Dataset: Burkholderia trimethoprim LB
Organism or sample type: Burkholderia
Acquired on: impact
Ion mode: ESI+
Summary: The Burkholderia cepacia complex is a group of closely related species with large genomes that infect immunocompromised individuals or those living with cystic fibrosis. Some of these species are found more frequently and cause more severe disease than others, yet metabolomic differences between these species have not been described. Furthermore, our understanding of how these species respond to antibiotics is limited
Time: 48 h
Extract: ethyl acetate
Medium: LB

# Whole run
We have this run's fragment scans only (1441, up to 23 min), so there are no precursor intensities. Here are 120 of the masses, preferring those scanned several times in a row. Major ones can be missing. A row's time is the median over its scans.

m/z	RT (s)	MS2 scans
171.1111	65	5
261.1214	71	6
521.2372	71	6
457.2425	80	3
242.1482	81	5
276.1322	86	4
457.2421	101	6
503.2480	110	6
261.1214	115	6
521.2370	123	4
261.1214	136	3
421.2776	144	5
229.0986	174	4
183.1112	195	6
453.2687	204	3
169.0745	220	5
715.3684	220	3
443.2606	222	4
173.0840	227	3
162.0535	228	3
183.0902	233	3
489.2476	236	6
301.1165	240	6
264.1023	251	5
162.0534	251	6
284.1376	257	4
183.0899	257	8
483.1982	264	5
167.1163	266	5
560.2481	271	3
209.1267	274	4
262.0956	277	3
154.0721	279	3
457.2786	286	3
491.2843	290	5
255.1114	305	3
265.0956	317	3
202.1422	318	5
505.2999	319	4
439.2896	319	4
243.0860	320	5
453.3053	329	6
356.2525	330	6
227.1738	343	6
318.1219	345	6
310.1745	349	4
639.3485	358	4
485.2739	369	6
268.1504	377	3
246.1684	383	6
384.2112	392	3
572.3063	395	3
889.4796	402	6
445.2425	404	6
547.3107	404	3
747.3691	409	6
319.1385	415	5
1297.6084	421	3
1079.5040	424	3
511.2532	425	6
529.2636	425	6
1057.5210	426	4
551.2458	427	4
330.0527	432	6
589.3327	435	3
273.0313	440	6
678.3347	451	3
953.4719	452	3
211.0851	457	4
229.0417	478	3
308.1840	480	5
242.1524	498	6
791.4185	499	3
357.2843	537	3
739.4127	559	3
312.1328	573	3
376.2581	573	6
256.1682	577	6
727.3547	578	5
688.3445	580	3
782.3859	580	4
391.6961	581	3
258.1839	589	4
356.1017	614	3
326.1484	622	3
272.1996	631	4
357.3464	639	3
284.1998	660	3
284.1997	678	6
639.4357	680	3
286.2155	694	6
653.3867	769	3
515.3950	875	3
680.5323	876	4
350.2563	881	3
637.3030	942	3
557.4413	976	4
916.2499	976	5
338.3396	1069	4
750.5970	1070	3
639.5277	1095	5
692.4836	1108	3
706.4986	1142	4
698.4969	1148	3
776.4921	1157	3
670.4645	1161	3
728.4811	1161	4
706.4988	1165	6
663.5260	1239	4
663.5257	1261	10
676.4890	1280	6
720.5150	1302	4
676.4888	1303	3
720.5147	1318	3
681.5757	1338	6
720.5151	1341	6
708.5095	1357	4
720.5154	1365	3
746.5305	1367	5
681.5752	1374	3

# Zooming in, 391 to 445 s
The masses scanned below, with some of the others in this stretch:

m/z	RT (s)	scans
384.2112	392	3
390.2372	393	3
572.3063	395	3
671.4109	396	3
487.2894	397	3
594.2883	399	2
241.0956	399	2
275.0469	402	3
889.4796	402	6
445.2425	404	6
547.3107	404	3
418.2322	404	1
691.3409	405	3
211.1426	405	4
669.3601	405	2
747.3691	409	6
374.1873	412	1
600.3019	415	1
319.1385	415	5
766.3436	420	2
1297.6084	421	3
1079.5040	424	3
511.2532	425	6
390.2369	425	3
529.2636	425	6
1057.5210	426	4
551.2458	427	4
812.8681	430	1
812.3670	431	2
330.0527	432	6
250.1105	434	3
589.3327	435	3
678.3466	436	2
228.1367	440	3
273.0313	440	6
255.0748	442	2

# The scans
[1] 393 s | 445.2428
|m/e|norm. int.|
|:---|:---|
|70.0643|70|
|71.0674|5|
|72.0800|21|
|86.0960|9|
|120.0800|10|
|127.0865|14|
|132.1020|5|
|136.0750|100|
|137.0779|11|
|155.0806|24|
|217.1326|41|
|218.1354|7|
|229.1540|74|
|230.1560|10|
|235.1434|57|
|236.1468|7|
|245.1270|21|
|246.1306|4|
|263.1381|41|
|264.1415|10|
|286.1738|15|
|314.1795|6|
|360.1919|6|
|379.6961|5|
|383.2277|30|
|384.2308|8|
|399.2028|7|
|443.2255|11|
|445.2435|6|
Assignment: Ranked ion formulas (unconfirmed): C23H33N4O5+ 0.11. By mass alone: 127.0865 C6H11N2O+, 120.0800 C8H10N+, 86.0960 C5H12N+, 72.0800 C4H10N+, 70.0643 C4H8N+.

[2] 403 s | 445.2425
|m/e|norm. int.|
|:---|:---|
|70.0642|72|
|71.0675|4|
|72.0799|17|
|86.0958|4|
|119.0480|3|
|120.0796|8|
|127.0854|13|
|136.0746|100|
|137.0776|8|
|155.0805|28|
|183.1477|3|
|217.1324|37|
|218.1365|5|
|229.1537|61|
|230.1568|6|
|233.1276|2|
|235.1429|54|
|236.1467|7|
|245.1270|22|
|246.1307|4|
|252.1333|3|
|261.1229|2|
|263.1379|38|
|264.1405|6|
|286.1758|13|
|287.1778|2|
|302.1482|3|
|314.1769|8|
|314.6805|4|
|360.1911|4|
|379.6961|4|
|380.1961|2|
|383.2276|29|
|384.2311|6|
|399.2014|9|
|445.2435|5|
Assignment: Ranked ion formulas (unconfirmed): C23H33N4O5+ 0.12. By mass alone: 120.0796 C8H10N+, 72.0799 C4H10N+, 70.0642 C4H8N+.

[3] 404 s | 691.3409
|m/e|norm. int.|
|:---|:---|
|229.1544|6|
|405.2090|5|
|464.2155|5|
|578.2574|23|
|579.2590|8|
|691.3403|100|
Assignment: Best ion formula, uncertain: C39H48N4NaO6+. Confidence 0.51.

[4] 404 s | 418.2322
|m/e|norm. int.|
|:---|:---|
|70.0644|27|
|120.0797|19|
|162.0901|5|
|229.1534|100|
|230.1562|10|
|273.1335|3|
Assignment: By mass alone: 120.0797 C8H10N+, 70.0644 C4H8N+.

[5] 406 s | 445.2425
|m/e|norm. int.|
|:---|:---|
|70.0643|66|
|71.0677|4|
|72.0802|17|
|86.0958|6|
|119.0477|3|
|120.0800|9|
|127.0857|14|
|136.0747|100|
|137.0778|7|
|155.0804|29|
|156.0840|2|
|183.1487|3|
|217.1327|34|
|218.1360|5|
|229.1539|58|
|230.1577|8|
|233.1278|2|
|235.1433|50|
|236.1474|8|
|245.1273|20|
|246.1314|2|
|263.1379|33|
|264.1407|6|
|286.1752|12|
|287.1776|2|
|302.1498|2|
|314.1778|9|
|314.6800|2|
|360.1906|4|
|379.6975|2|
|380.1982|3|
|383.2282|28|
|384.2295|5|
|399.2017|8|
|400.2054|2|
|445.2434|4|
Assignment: Ranked ion formulas (unconfirmed): C23H33N4O5+ 0.12. By mass alone: 120.0800 C8H10N+, 86.0958 C5H12N+, 72.0802 C4H10N+, 70.0643 C4H8N+.

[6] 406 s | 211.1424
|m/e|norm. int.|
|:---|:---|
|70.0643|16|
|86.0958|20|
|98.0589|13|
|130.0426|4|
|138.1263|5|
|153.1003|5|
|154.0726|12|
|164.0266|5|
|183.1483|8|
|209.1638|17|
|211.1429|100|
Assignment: [M+H]+ of C11H18N2O2; probably Cyclo(proline-leucine), CC(C)CC1NC(=O)C2CCCN2C1=O or a near isomer. Confidence 0.76. Likely class: Carboxylic acids and derivatives.
Peak assignments: m/z 211.1429 C11H19N2O2+ (precursor); m/z 183.1483 C10H19N2O+ (loss of CO); m/z 154.0726 C7H10N2O2+•; m/z 153.1003 C8H13N2O+ (loss of C3H6O); m/z 138.1263 C9H16N+ (loss of C2H3NO2); m/z 98.0589 C5H8NO+; m/z 86.0958 C5H12N+; m/z 70.0643 C4H8N+

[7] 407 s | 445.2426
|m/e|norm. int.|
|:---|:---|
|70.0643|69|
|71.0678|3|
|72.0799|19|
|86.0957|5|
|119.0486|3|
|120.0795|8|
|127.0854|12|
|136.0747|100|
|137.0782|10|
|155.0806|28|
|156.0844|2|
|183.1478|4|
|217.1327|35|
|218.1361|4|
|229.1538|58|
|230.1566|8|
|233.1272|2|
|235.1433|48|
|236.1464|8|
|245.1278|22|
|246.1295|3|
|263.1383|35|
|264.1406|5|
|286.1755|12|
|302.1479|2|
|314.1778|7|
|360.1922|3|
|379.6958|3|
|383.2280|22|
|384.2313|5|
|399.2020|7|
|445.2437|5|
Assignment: Ranked ion formulas (unconfirmed): C23H33N4O5+ 0.13. By mass alone: 72.0799 C4H10N+, 70.0643 C4H8N+.

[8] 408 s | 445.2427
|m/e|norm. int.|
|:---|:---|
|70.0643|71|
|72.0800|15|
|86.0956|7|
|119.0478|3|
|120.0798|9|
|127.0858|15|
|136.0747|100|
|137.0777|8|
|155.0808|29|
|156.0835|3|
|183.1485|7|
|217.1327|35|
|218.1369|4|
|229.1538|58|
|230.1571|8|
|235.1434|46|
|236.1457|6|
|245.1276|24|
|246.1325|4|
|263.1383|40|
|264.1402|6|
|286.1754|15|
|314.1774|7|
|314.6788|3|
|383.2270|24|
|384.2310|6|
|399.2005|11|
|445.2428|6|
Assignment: Ranked ion formulas (unconfirmed): C23H33N4O5+ 0.15. Losses from the precursor: C2H6O to 399.2005. By mass alone: 120.0798 C8H10N+, 86.0956 C5H12N+, 72.0800 C4H10N+, 70.0643 C4H8N+.

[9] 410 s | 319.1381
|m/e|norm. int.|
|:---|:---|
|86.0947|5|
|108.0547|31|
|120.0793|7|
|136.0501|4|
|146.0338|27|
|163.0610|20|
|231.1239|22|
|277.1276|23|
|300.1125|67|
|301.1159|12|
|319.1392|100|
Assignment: C15H19N4O4+; most likely C15H18N4O4 as [M+H]+. No structure assigned. A better scan would help confirm this. Confidence 0.79.
Peak assignments: m/z 319.1392 C15H19N4O4+ (precursor); m/z 277.1276 C13H17N4O3+ (loss of C2H2O); m/z 163.0610 C7H7N4O+; m/z 146.0338 C7H4N3O+; m/z 136.0501 C6H6N3O+; m/z 120.0793 C8H10N+; m/z 108.0547 C5H6N3+; m/z 86.0947 C5H12N+

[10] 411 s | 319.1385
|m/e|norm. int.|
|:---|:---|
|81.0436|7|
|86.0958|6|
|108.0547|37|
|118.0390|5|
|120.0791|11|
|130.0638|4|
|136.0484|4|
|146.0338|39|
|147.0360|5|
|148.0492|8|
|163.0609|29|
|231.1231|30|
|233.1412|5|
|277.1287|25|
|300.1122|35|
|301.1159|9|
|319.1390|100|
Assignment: C15H19N4O4+; most likely C15H18N4O4 as [M+H]+. No structure assigned. A better scan would help confirm this. Confidence 0.76.
Peak assignments: m/z 319.1390 C15H19N4O4+ (precursor); m/z 277.1287 C13H17N4O3+ (loss of C2H2O); m/z 233.1412 C14H19NO2+•; m/z 231.1231 C12H15N4O+ (loss of C3H4O3); m/z 163.0609 C7H7N4O+; m/z 148.0492 C7H6N3O+; m/z 146.0338 C7H4N3O+; m/z 130.0638 C9H8N+; m/z 120.0791 C8H10N+; m/z 118.0390 C6H4N3+; m/z 108.0547 C5H6N3+; m/z 86.0958 C5H12N+; m/z 81.0436 C4H5N2+

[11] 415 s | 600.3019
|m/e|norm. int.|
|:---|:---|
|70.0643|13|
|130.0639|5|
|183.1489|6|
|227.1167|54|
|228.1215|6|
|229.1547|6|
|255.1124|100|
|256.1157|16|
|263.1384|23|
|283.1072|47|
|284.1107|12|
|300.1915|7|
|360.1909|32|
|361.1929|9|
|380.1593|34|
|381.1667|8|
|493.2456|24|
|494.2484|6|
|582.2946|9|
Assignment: Ranked ion formulas (unconfirmed): C35H42N3O6+ 0.14. By mass alone: 70.0643 C4H8N+.

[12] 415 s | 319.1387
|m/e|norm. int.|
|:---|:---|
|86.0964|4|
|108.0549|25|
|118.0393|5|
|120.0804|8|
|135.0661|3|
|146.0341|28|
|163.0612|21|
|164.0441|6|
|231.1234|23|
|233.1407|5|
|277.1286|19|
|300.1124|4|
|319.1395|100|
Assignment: C15H19N4O4+; most likely C15H18N4O4 as [M+H]+. No structure assigned. A better scan would help confirm this. Confidence 0.80.
Peak assignments: m/z 319.1395 C15H19N4O4+ (precursor); m/z 277.1286 C13H17N4O3+ (loss of C2H2O); m/z 233.1407 C14H19NO2+•; m/z 231.1234 C12H15N4O+ (loss of C3H4O3); m/z 164.0441 C7H6N3O2+; m/z 163.0612 C7H7N4O+; m/z 146.0341 C7H4N3O+; m/z 135.0661 C6H7N4+; m/z 120.0804 C8H10N+; m/z 118.0393 C6H4N3+; m/z 108.0549 C5H6N3+; m/z 86.0964 C5H12N+

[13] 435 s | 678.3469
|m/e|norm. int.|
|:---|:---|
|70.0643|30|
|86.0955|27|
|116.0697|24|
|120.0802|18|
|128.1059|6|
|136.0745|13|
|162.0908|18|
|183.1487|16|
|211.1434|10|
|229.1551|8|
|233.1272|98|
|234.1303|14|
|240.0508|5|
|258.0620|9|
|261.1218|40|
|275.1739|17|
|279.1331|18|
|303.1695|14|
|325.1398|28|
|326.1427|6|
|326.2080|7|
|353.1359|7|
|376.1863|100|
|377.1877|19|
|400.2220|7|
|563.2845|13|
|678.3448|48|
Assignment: C36H48N5O8+; most likely C36H47N5O8 as [M+H]+. No structure assigned. Confidence 0.99.
Peak assignments: m/z 678.3448 C36H48N5O8+ (precursor); m/z 563.2845 C31H39N4O6+; m/z 303.1695 C17H23N2O3+; m/z 279.1331 C14H19N2O4+; m/z 275.1739 C16H23N2O2+; m/z 261.1218 C14H17N2O3+; m/z 240.0508 C11H6N5O2+; m/z 233.1272 C13H17N2O2+; m/z 211.1434 C11H19N2O2+; m/z 183.1487 C10H19N2O+; m/z 162.0908 C10H12NO+; m/z 136.0745 C8H10NO+; m/z 128.1059 C7H14NO+; m/z 120.0802 C8H10N+; m/z 116.0697 C5H10NO2+; m/z 86.0955 C5H12N+; m/z 70.0643 C4H8N+

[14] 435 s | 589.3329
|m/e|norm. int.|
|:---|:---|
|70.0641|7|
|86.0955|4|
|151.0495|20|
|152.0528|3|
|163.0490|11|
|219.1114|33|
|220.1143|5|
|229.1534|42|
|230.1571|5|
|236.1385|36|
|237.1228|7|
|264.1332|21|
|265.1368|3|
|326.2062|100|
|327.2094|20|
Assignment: C29H45N6O7+; most likely C29H44N6O7 as [M+H]+. No structure assigned. Confidence 0.92.
Peak assignments: m/z 326.2062 C16H28N3O4+; m/z 264.1332 C13H18N3O3+; m/z 237.1228 C12H17N2O3+; m/z 236.1385 C12H18N3O2+; m/z 229.1534 C11H21N2O3+; m/z 219.1114 C12H15N2O2+; m/z 163.0490 C8H7N2O2+; m/z 151.0495 C7H7N2O2+; m/z 70.0641 C4H8N+

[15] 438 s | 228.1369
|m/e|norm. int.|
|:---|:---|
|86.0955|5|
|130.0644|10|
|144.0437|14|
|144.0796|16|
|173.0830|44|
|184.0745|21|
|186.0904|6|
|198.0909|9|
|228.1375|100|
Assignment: C15H18NO+ fits the precursor's mass; [M+H]+ of C15H17NO. Structure not assigned.
Peak assignments: m/z 228.1375 C15H18NO+ (precursor); m/z 198.0909 C13H12NO+ (loss of C2H6); m/z 186.0904 C12H12NO+ (loss of C3H6); m/z 173.0830 C11H11NO+•; m/z 144.0796 C10H10N+ (loss of C5H8O); m/z 144.0437 C9H6NO+ (loss of C6H12); m/z 130.0644 C9H8N+ (loss of C6H10O); m/z 86.0955 C5H12N+

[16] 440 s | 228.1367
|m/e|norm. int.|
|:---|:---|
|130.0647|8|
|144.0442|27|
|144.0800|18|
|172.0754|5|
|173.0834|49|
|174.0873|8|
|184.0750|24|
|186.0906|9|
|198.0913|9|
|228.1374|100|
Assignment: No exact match. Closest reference: 2-(2-Heptenyl)-3-methyl-4-quinolinol, CCCCC=CCc1[nH]c2ccccc2c(=O)c1C ([M+H]+ 256.1696), shifted by -28.0313 (-C2H4). Formula C15H17NO, [M+H]+. The link is tentative.
Peak assignments: m/z 228.1374 C15H18NO+ (precursor); m/z 198.0913 C13H12NO+ (loss of C2H6); m/z 186.0906 C12H12NO+ (loss of C3H6); m/z 184.0750 C12H10NO+ (loss of C3H8); m/z 173.0834 C11H11NO+•; m/z 172.0754 C11H10NO+ (loss of C4H8); m/z 144.0800 C10H10N+ (loss of C5H8O); m/z 144.0442 C9H6NO+ (loss of C6H12); m/z 130.0647 C9H8N+ (loss of C6H10O)

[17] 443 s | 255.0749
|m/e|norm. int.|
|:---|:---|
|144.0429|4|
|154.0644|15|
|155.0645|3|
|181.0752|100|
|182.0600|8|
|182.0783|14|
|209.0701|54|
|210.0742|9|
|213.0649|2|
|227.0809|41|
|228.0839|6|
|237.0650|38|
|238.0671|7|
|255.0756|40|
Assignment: C14H11N2O3+; most likely C14H10N2O3 as [M+H]+. No structure assigned. Confidence 0.98.
Peak assignments: m/z 255.0756 C14H11N2O3+ (precursor); m/z 237.0650 C14H9N2O2+ (loss of H2O); m/z 227.0809 C13H11N2O2+ (loss of CO); m/z 209.0701 C13H9N2O+ (loss of CH2O2); m/z 182.0600 C12H8NO+ (loss of C2H3NO2); m/z 181.0752 C12H9N2+ (loss of C2H2O3); m/z 154.0644 C11H8N+; m/z 144.0429 C9H6NO+
Structure candidates for C14H10N2O3 [M+H]+, most likely first: 9H-Pyrido(3,4-b)indole-3-carboxylic acid, 1-acetyl-, CC(=O)c1nc(C(=O)O)cc2c1[nH]c1ccccc12, p=0.15; O=C(O)c1cc2c([nH]c3ccccc32)c(C=CO)n1 (in silico), p=0.10; other, p=0.75

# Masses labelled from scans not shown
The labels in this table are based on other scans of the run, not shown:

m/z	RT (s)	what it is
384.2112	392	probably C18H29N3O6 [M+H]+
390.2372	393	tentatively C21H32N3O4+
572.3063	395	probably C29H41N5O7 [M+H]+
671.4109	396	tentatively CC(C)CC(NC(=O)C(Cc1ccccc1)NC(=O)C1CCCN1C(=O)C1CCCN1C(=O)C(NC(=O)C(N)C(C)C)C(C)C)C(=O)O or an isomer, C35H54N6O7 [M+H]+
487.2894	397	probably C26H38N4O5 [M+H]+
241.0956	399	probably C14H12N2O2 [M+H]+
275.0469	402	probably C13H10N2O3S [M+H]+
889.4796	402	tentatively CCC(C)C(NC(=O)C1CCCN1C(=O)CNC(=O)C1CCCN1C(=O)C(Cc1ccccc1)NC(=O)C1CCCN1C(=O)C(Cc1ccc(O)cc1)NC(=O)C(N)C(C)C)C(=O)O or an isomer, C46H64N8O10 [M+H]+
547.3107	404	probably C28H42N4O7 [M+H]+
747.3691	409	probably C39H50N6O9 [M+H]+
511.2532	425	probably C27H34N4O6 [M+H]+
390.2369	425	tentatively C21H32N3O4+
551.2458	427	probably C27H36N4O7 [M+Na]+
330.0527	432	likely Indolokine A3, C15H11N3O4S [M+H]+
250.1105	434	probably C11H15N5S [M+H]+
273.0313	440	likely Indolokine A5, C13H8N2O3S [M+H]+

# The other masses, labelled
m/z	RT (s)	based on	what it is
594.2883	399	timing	probably [M+Na]+ of the molecule that gives 572.3063 (C29H41N5O7)
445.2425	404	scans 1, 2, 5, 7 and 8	no label
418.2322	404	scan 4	no label
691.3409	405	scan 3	tentatively C39H48N4NaO6+
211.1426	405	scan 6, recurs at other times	likely Cyclo(proline-leucine) or an isomer, C11H18N2O2 [M+H]+ (perhaps background, or a peak's tail)
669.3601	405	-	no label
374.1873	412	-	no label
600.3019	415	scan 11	no label
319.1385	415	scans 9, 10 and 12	probably C15H18N4O4 [M+H]+
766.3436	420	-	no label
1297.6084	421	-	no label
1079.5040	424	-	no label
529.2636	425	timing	probably [M+H]+ of the molecule that gives 551.2458 (C27H36N4O7)
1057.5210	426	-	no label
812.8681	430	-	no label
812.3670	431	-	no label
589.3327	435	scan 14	probably C29H44N6O7 [M+H]+
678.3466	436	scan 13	probably C36H47N5O8 [M+H]+
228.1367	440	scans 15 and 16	probably C15H17NO [M+H]+
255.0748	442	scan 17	probably C14H10N2O3 [M+H]+

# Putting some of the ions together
- At 395 s, 2 masses probably come from one molecule, C29H41N5O7: 572.3063 [M+H]+ and 594.2883 [M+Na]+.
- At 427 s, 2 masses probably come from one molecule, C27H36N4O7: 551.2458 [M+Na]+ and 529.2636 [M+H]+.